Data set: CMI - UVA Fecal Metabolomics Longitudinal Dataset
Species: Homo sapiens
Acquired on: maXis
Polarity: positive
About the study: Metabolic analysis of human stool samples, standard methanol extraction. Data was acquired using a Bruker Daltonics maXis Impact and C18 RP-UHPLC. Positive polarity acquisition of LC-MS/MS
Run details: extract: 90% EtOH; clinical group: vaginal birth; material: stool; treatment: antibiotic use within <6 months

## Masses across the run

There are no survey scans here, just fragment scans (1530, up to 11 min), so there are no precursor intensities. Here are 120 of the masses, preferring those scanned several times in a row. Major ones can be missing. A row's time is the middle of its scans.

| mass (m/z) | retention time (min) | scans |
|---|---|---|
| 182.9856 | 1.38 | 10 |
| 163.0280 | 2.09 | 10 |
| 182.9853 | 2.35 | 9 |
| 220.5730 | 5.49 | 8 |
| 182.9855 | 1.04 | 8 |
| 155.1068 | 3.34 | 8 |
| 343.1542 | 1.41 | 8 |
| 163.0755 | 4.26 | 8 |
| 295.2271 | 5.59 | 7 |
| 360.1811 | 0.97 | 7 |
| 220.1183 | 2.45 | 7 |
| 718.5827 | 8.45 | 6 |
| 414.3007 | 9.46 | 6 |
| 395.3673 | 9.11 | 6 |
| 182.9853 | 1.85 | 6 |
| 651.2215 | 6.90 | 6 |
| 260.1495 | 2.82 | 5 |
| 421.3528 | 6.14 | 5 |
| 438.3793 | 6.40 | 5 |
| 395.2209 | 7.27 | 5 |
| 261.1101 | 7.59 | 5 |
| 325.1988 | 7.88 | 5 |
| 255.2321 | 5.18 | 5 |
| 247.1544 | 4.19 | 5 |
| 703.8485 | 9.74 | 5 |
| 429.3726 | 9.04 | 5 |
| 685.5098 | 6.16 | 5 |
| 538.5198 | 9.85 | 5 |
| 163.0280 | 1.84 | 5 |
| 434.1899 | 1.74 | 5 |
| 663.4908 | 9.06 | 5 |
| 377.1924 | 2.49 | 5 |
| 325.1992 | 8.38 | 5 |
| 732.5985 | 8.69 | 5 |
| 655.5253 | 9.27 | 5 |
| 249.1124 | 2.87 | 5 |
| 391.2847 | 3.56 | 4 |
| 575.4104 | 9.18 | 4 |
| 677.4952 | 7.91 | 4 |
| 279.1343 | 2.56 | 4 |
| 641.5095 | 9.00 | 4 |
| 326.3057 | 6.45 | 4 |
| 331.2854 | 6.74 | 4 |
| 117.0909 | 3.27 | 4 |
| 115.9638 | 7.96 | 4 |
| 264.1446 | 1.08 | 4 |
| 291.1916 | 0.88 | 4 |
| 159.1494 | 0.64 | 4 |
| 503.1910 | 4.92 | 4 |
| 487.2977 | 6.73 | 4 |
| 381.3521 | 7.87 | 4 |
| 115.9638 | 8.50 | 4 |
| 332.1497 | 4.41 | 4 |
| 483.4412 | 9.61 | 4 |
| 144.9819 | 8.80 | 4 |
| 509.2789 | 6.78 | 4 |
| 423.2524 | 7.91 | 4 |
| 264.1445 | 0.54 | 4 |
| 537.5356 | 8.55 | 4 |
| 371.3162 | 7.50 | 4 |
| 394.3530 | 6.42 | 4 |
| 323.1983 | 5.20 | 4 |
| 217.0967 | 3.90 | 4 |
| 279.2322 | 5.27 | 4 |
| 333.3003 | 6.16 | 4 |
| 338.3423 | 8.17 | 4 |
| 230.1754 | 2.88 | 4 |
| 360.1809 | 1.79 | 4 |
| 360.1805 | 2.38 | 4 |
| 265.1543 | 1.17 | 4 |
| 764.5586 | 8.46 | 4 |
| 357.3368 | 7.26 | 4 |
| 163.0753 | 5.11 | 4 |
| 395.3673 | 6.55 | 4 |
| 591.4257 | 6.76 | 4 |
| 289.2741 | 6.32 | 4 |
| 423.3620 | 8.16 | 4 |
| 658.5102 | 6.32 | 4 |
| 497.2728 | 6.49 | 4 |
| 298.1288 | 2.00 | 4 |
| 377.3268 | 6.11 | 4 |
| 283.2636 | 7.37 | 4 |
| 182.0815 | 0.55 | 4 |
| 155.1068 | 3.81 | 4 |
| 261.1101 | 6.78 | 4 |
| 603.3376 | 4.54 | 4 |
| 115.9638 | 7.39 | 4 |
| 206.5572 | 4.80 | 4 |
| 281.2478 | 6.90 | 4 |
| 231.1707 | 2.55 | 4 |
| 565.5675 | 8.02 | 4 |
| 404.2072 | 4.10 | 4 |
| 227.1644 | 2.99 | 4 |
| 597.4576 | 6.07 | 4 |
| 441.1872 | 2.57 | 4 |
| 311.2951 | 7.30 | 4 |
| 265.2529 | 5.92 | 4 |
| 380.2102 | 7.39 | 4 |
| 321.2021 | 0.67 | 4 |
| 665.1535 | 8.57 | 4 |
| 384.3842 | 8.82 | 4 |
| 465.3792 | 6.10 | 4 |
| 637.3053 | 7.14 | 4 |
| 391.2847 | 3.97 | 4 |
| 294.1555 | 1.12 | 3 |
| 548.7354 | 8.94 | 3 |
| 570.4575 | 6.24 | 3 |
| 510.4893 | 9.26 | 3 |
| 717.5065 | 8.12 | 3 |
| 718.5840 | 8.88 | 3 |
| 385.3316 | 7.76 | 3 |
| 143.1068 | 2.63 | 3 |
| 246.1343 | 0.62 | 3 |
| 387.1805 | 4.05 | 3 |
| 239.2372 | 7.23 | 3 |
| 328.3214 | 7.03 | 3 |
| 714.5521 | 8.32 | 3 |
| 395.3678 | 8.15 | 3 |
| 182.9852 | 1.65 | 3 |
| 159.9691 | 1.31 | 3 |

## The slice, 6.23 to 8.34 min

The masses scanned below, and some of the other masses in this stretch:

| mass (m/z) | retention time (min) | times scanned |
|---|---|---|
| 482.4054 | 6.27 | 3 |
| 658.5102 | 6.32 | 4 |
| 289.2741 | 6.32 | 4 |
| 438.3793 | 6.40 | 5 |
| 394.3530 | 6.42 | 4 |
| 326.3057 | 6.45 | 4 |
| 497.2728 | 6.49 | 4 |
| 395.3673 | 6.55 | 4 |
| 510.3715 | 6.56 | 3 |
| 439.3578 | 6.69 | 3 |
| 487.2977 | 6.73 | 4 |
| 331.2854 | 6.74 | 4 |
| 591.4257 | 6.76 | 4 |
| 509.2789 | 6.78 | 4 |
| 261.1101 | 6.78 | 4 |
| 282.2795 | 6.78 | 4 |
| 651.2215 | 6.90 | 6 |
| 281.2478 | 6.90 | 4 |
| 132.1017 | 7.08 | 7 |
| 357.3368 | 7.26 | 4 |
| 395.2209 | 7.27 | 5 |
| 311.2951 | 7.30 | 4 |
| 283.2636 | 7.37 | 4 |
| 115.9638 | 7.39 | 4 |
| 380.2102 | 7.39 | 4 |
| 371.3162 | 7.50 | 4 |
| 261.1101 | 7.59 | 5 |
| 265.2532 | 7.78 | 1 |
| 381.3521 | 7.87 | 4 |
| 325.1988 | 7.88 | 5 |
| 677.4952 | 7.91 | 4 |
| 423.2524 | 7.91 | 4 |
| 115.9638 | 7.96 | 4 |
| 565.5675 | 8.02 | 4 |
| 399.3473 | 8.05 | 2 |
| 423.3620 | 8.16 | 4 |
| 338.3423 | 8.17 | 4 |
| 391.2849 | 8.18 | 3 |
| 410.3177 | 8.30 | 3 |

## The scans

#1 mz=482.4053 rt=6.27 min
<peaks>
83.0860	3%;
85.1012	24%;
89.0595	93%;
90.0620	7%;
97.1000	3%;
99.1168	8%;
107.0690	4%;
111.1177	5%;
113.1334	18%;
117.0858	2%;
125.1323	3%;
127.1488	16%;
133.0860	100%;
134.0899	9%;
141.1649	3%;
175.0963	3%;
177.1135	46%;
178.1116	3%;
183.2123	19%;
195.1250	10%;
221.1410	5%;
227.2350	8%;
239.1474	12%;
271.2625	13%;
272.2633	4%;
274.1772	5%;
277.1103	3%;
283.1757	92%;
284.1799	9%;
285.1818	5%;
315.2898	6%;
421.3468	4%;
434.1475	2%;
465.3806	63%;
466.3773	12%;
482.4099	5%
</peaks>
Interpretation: Ion C25H56NO7+, likely [M+NH4]+ of C25H52O7; structure open. Estimated probability 0.98.

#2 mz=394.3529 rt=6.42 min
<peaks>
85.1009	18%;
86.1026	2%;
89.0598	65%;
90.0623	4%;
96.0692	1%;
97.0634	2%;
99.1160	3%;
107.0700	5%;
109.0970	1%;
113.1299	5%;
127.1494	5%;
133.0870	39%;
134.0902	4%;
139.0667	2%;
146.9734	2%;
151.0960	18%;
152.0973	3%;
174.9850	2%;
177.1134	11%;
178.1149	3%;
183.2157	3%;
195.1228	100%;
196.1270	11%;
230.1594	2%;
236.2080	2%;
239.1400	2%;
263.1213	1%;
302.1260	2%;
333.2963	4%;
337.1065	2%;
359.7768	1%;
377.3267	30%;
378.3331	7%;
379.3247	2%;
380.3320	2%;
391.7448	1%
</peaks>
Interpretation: Assigned product ions: 377.3267 C21H45O5+, 195.1228 C8H19O5+. Ion C21H48NO5+, likely [M+NH4]+ of C21H44O5; structure open. Estimated probability 0.95.

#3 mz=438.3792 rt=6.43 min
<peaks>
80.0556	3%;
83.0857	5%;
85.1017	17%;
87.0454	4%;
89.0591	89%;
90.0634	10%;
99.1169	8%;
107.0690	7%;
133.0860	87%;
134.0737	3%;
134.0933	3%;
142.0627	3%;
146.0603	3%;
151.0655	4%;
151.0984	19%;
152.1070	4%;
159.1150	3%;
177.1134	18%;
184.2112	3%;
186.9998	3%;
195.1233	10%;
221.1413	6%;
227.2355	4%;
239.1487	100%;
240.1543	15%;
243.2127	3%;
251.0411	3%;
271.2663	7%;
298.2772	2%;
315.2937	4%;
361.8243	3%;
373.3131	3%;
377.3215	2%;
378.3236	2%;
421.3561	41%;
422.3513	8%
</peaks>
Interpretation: Ion C23H52NO6+, likely [M+NH4]+ of C23H48O6; structure open. Estimated probability 0.98. Class: Organooxygen compounds.

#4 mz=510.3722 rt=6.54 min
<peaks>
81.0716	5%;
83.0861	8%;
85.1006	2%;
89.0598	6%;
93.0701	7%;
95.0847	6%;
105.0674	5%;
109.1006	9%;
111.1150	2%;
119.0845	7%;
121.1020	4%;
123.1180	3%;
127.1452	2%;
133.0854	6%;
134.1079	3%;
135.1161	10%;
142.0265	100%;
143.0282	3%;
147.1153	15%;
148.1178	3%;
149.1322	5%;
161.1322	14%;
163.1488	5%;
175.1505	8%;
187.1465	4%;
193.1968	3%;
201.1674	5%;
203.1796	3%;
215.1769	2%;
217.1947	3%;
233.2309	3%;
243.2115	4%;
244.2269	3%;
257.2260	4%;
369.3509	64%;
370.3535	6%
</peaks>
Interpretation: C29H52NO4P, [M+H]+: CC(C)CCCC(C)C1CCC2C3CC=C4CC(OP(=O)(O)OCCN)CCC4(C)C3CCC12C or an isomer (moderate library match).

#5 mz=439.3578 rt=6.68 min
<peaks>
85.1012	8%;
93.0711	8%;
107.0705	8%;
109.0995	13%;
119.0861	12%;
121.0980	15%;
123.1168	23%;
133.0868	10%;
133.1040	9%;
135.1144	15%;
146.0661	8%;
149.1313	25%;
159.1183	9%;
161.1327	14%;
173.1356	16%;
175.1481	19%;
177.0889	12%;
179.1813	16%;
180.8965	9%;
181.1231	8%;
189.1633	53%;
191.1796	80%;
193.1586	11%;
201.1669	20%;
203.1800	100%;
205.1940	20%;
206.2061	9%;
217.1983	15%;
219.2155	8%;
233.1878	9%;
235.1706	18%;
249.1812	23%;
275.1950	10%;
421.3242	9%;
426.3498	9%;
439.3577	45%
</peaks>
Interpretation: Fragments: 203.1800 C15H23+, 191.1796 C14H23+, 189.1633 C14H21+, 175.1481 C13H19+, 161.1327 C12H17+, 123.1168 C9H15+. The ion is C30H47O2+. Estimated probability 0.99. Class: Prenol lipids.
Structure candidates for C30H48O3 [M+H-H2O]+, most likely first:
- Dulcioic acid, CC1C(C(=O)O)CCC2(C)CCC3(C)C(=CCC4C5(C)CCC(O)C(C)(C)C5CCC43C)C12: 9%
- Maprounic acid b805169k075, CC1CCC2(C)CCC3(C)C(=CCC4C5(C)CCC(O)C(C)(C)C5CCC43C)C2C1C(=O)O: 6%
- Ursolic acid (Malol), CC1CC(C(=O)O)C2CCC3(C)C(=CCC4C5(C)CCC(O)C(C)(C)C5CCC43C)C2C1C: 5%
- other: 80%

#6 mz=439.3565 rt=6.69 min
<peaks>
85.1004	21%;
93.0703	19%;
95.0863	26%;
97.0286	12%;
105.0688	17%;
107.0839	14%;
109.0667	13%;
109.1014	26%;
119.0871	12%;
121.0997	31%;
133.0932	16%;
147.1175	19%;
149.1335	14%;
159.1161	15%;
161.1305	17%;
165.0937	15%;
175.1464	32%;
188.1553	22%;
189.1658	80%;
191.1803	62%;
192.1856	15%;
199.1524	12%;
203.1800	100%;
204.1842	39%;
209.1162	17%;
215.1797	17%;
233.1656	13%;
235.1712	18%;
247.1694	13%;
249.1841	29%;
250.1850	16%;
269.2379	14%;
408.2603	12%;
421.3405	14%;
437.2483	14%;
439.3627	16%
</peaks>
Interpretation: The ion is C30H47O2+.

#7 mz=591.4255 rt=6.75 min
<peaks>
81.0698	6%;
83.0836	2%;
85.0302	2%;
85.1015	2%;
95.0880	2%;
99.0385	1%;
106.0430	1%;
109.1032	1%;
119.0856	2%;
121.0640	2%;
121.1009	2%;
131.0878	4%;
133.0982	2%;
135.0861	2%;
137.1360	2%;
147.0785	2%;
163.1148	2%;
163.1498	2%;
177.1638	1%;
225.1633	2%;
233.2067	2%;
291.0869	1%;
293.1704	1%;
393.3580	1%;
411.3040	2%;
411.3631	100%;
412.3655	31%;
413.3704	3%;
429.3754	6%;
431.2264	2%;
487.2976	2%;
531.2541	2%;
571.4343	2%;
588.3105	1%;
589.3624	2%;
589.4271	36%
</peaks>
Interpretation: Ion C35H59O7+, likely [M+H]+ of C35H58O7; structure open. Estimated probability 0.92.
Structure candidates for C35H58O7 [M+H]+, most likely first:
- CCC(CCC(C)C1CCC2C3C(=O)C=C4CC(OC5OC(CO)C(O)C(O)C5O)CCC4(C)C3CCC12C)C(C)C: 47%
- other: 53%

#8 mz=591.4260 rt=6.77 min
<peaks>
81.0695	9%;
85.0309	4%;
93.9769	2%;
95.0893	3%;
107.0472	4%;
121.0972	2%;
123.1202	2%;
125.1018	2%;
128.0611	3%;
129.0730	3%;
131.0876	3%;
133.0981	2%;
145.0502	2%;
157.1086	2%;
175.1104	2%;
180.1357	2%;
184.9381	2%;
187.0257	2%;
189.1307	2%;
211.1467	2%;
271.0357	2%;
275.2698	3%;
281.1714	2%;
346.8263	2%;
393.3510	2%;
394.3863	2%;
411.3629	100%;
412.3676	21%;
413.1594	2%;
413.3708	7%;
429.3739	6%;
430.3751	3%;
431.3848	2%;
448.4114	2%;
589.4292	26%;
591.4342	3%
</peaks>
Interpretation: Ion C35H59O7+, likely [M+H]+ of C35H58O7; structure open. Estimated probability 0.91.
Structure candidates for C35H58O7 [M+H]+, most likely first:
- CCC(CCC(C)C1CCC2C3C(=O)C=C4CC(OC5OC(CO)C(O)C(O)C5O)CCC4(C)C3CCC12C)C(C)C: 47%
- other: 53%

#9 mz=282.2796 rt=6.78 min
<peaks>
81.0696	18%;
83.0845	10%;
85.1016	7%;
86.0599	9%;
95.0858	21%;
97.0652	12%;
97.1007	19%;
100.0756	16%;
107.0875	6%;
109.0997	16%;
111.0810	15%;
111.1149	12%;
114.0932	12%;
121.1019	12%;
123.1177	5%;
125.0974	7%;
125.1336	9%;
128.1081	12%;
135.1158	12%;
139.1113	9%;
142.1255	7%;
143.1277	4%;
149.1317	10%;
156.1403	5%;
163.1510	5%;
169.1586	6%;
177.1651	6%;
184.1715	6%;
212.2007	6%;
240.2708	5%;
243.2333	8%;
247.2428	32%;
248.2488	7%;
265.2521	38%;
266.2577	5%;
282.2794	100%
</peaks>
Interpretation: Assigned ions: 265.2521 C18H33O+, 247.2428 C18H31+. Ion C18H36NO+, likely [M+H]+ of C18H35NO; structure open. Estimated probability 1.00.

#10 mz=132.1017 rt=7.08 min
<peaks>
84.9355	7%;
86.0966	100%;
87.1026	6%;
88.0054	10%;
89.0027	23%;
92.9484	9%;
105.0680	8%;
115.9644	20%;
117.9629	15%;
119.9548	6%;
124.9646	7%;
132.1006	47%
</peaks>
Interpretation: Ion C6H14NO2+, likely [M+H]+ of C6H13NO2; structure open. Estimated probability 0.95. Class: Carboxylic acids and derivatives.
Structure candidates for C6H13NO2 [M+H]+, most likely first:
- Leucine, CC(C)CC(N)C(=O)O: 13%
- Isoleucine, CCC(C)C(N)C(=O)O: 6%
- Norleucine, CCCCC(N)C(=O)O: 4%
- other: 77%

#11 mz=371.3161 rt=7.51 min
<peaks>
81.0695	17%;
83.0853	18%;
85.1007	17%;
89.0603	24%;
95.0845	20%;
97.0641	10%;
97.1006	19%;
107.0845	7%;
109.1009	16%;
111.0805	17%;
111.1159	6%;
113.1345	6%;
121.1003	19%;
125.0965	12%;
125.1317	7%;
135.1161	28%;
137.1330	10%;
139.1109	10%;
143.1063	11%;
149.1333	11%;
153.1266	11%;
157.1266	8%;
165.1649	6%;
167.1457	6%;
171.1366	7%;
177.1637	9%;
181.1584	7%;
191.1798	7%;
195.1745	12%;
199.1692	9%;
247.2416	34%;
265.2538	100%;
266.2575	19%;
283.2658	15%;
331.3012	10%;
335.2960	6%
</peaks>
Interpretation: Assigned product ions: 135.1161 C10H15+, 97.1006 C7H13+, 95.0845 C7H11+. Ion C22H43O4+, likely [M+H]+ of C22H42O4; structure open. Estimated probability 0.97.
Structure candidates for C22H42O4 [M+H]+, most likely first:
- 12-butanoyloxyoctadecanoic acid, CCCCCCC(CCCCCCCCCCC(=O)O)OC(=O)CCC: 9%
- 9-butanoyloxyoctadecanoic acid, CCCCCCCCCC(CCCCCCCC(=O)O)OC(=O)CCC: 6%
- other: 85%

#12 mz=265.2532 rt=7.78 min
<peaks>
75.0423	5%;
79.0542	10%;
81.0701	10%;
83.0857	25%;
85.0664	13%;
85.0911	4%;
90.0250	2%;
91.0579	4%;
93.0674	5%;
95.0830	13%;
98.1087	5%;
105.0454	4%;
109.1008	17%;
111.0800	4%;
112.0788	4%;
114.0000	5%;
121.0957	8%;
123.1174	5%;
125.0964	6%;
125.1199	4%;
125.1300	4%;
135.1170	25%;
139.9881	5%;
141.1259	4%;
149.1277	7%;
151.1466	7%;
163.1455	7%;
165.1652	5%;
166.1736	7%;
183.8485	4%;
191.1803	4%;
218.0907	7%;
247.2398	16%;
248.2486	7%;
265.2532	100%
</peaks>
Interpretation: The ion is C18H33O+. Possibly formed in the source.

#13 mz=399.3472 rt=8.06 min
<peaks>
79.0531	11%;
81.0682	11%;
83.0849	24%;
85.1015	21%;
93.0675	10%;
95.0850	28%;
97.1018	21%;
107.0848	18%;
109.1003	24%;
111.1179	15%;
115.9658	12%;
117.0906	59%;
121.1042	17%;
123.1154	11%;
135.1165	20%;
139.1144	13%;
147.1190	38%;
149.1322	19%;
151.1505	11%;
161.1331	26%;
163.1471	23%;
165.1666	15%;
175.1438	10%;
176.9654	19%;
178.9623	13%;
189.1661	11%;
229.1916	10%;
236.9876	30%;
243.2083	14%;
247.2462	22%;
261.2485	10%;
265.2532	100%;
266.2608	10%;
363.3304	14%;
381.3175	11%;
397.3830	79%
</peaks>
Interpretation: Peaks explained: 265.2532 C18H33O+, 161.1331 C12H17+, 117.0906 C6H13O2+, 109.1003 C8H13+, 95.0850 C7H11+, 83.0849 C6H11+. Ion C24H47O4+, likely [M+H]+ of C24H46O4; structure open.

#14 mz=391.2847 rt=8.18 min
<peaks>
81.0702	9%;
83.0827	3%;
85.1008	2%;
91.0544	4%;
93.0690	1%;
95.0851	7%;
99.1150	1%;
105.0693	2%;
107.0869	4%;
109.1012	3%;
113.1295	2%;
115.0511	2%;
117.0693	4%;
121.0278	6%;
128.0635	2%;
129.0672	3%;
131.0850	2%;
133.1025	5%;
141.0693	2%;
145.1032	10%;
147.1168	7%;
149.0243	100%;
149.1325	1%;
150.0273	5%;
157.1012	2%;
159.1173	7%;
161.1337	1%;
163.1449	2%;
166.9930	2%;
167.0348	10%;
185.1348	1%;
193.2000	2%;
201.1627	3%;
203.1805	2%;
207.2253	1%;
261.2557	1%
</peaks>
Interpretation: Assigned ions: 167.0348 C8H7O4+, 159.1173 C12H15+, 149.0243 C8H5O3+, 147.1168 C11H15+, 95.0851 C7H11+, 81.0702 C6H9+. Ion C24H39O4+, likely [M+H]+ of C24H38O4; structure open. Estimated probability 0.90.
Structure candidates for C24H38O4 [M+H]+, most likely first:
- 2-hexadecoxycarbonylbenzoic acid, CCCCCCCCCCCCCCCCOC(=O)c1ccccc1C(=O)O: 6%
- Dioctyl Phthalate, CCCCCCCCOC(=O)c1ccccc1C(=O)OCCCCCCCC: 5%
- CCCCCCC(C)OC(=O)c1ccccc1C(=O)OC(C)CCCCCC: 4%
- other: 85%

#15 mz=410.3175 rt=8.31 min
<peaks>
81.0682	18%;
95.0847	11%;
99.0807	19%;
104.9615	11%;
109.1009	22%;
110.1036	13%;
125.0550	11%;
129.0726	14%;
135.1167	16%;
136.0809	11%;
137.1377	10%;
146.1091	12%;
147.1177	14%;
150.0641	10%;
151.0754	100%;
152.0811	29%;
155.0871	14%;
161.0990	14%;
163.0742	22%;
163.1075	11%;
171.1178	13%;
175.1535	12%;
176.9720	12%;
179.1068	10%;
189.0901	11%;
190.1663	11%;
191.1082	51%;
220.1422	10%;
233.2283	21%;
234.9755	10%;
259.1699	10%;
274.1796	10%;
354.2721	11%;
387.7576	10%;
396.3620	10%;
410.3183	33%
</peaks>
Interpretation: Small ions: 163.1075 C6H15N2O3+, 151.0754 C9H11O2+, 135.1167 C10H15+, 109.1009 C8H13+, 99.0807 C6H11O+.

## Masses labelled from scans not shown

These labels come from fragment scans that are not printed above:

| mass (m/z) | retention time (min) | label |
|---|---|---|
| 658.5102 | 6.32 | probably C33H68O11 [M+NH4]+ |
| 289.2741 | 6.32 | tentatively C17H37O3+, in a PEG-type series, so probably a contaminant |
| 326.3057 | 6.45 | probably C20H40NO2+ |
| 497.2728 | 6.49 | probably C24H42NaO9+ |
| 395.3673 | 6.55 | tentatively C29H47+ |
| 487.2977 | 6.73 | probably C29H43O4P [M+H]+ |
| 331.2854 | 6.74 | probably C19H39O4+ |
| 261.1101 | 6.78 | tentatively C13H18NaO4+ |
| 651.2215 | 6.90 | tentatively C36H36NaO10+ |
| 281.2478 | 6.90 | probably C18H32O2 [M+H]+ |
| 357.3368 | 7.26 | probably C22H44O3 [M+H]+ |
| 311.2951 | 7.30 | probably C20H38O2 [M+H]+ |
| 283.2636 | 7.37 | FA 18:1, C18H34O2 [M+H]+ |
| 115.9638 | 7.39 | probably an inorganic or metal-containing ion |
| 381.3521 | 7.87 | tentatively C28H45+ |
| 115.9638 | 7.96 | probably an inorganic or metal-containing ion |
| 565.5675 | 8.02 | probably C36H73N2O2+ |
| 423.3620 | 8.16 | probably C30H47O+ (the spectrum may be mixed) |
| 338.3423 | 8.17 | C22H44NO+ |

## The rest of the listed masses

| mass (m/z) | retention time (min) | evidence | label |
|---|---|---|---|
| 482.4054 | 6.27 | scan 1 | probably C25H52O7 [M+NH4]+, in a PEG-type series, so probably a contaminant |
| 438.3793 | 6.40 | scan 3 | probably C23H48O6 [M+NH4]+, in a PEG-type series, so probably a contaminant |
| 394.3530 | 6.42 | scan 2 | probably C21H44O5 [M+NH4]+, in a PEG-type series, so probably a contaminant |
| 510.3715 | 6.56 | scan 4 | tentatively CC(C)CCCC(C)C1CCC2C3CC=C4CC(OP(=O)(O)OCCN)CCC4(C)C3CCC12C or an isomer, C29H52NO4P [M+H]+ |
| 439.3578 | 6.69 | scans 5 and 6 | C30H47O2+ |
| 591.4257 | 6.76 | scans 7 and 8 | probably C35H58O7 [M+H]+ |
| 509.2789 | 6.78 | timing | probably [M+Na]+ of the molecule that gives 487.2977 (C29H43O4P) |
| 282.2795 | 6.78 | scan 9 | probably C18H35NO [M+H]+ |
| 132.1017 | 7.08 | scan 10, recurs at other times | probably C6H13NO2 [M+H]+ (perhaps background, or a peak's tail) |
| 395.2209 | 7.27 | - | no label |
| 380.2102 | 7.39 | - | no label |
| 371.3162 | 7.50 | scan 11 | probably C22H42O4 [M+H]+ |
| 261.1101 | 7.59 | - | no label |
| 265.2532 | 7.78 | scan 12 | probably C18H33O+ |
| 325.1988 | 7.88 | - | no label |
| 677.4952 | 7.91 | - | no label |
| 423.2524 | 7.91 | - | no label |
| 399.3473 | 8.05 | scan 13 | probably C24H46O4 [M+H]+ |
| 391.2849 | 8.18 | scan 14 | probably C24H38O4 [M+H]+ |
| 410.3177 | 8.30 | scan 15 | no label |

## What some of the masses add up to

- At 6.73 min, 2 masses probably come from one molecule, C29H43O4P: 487.2977 [M+H]+ and 509.2789 [M+Na]+.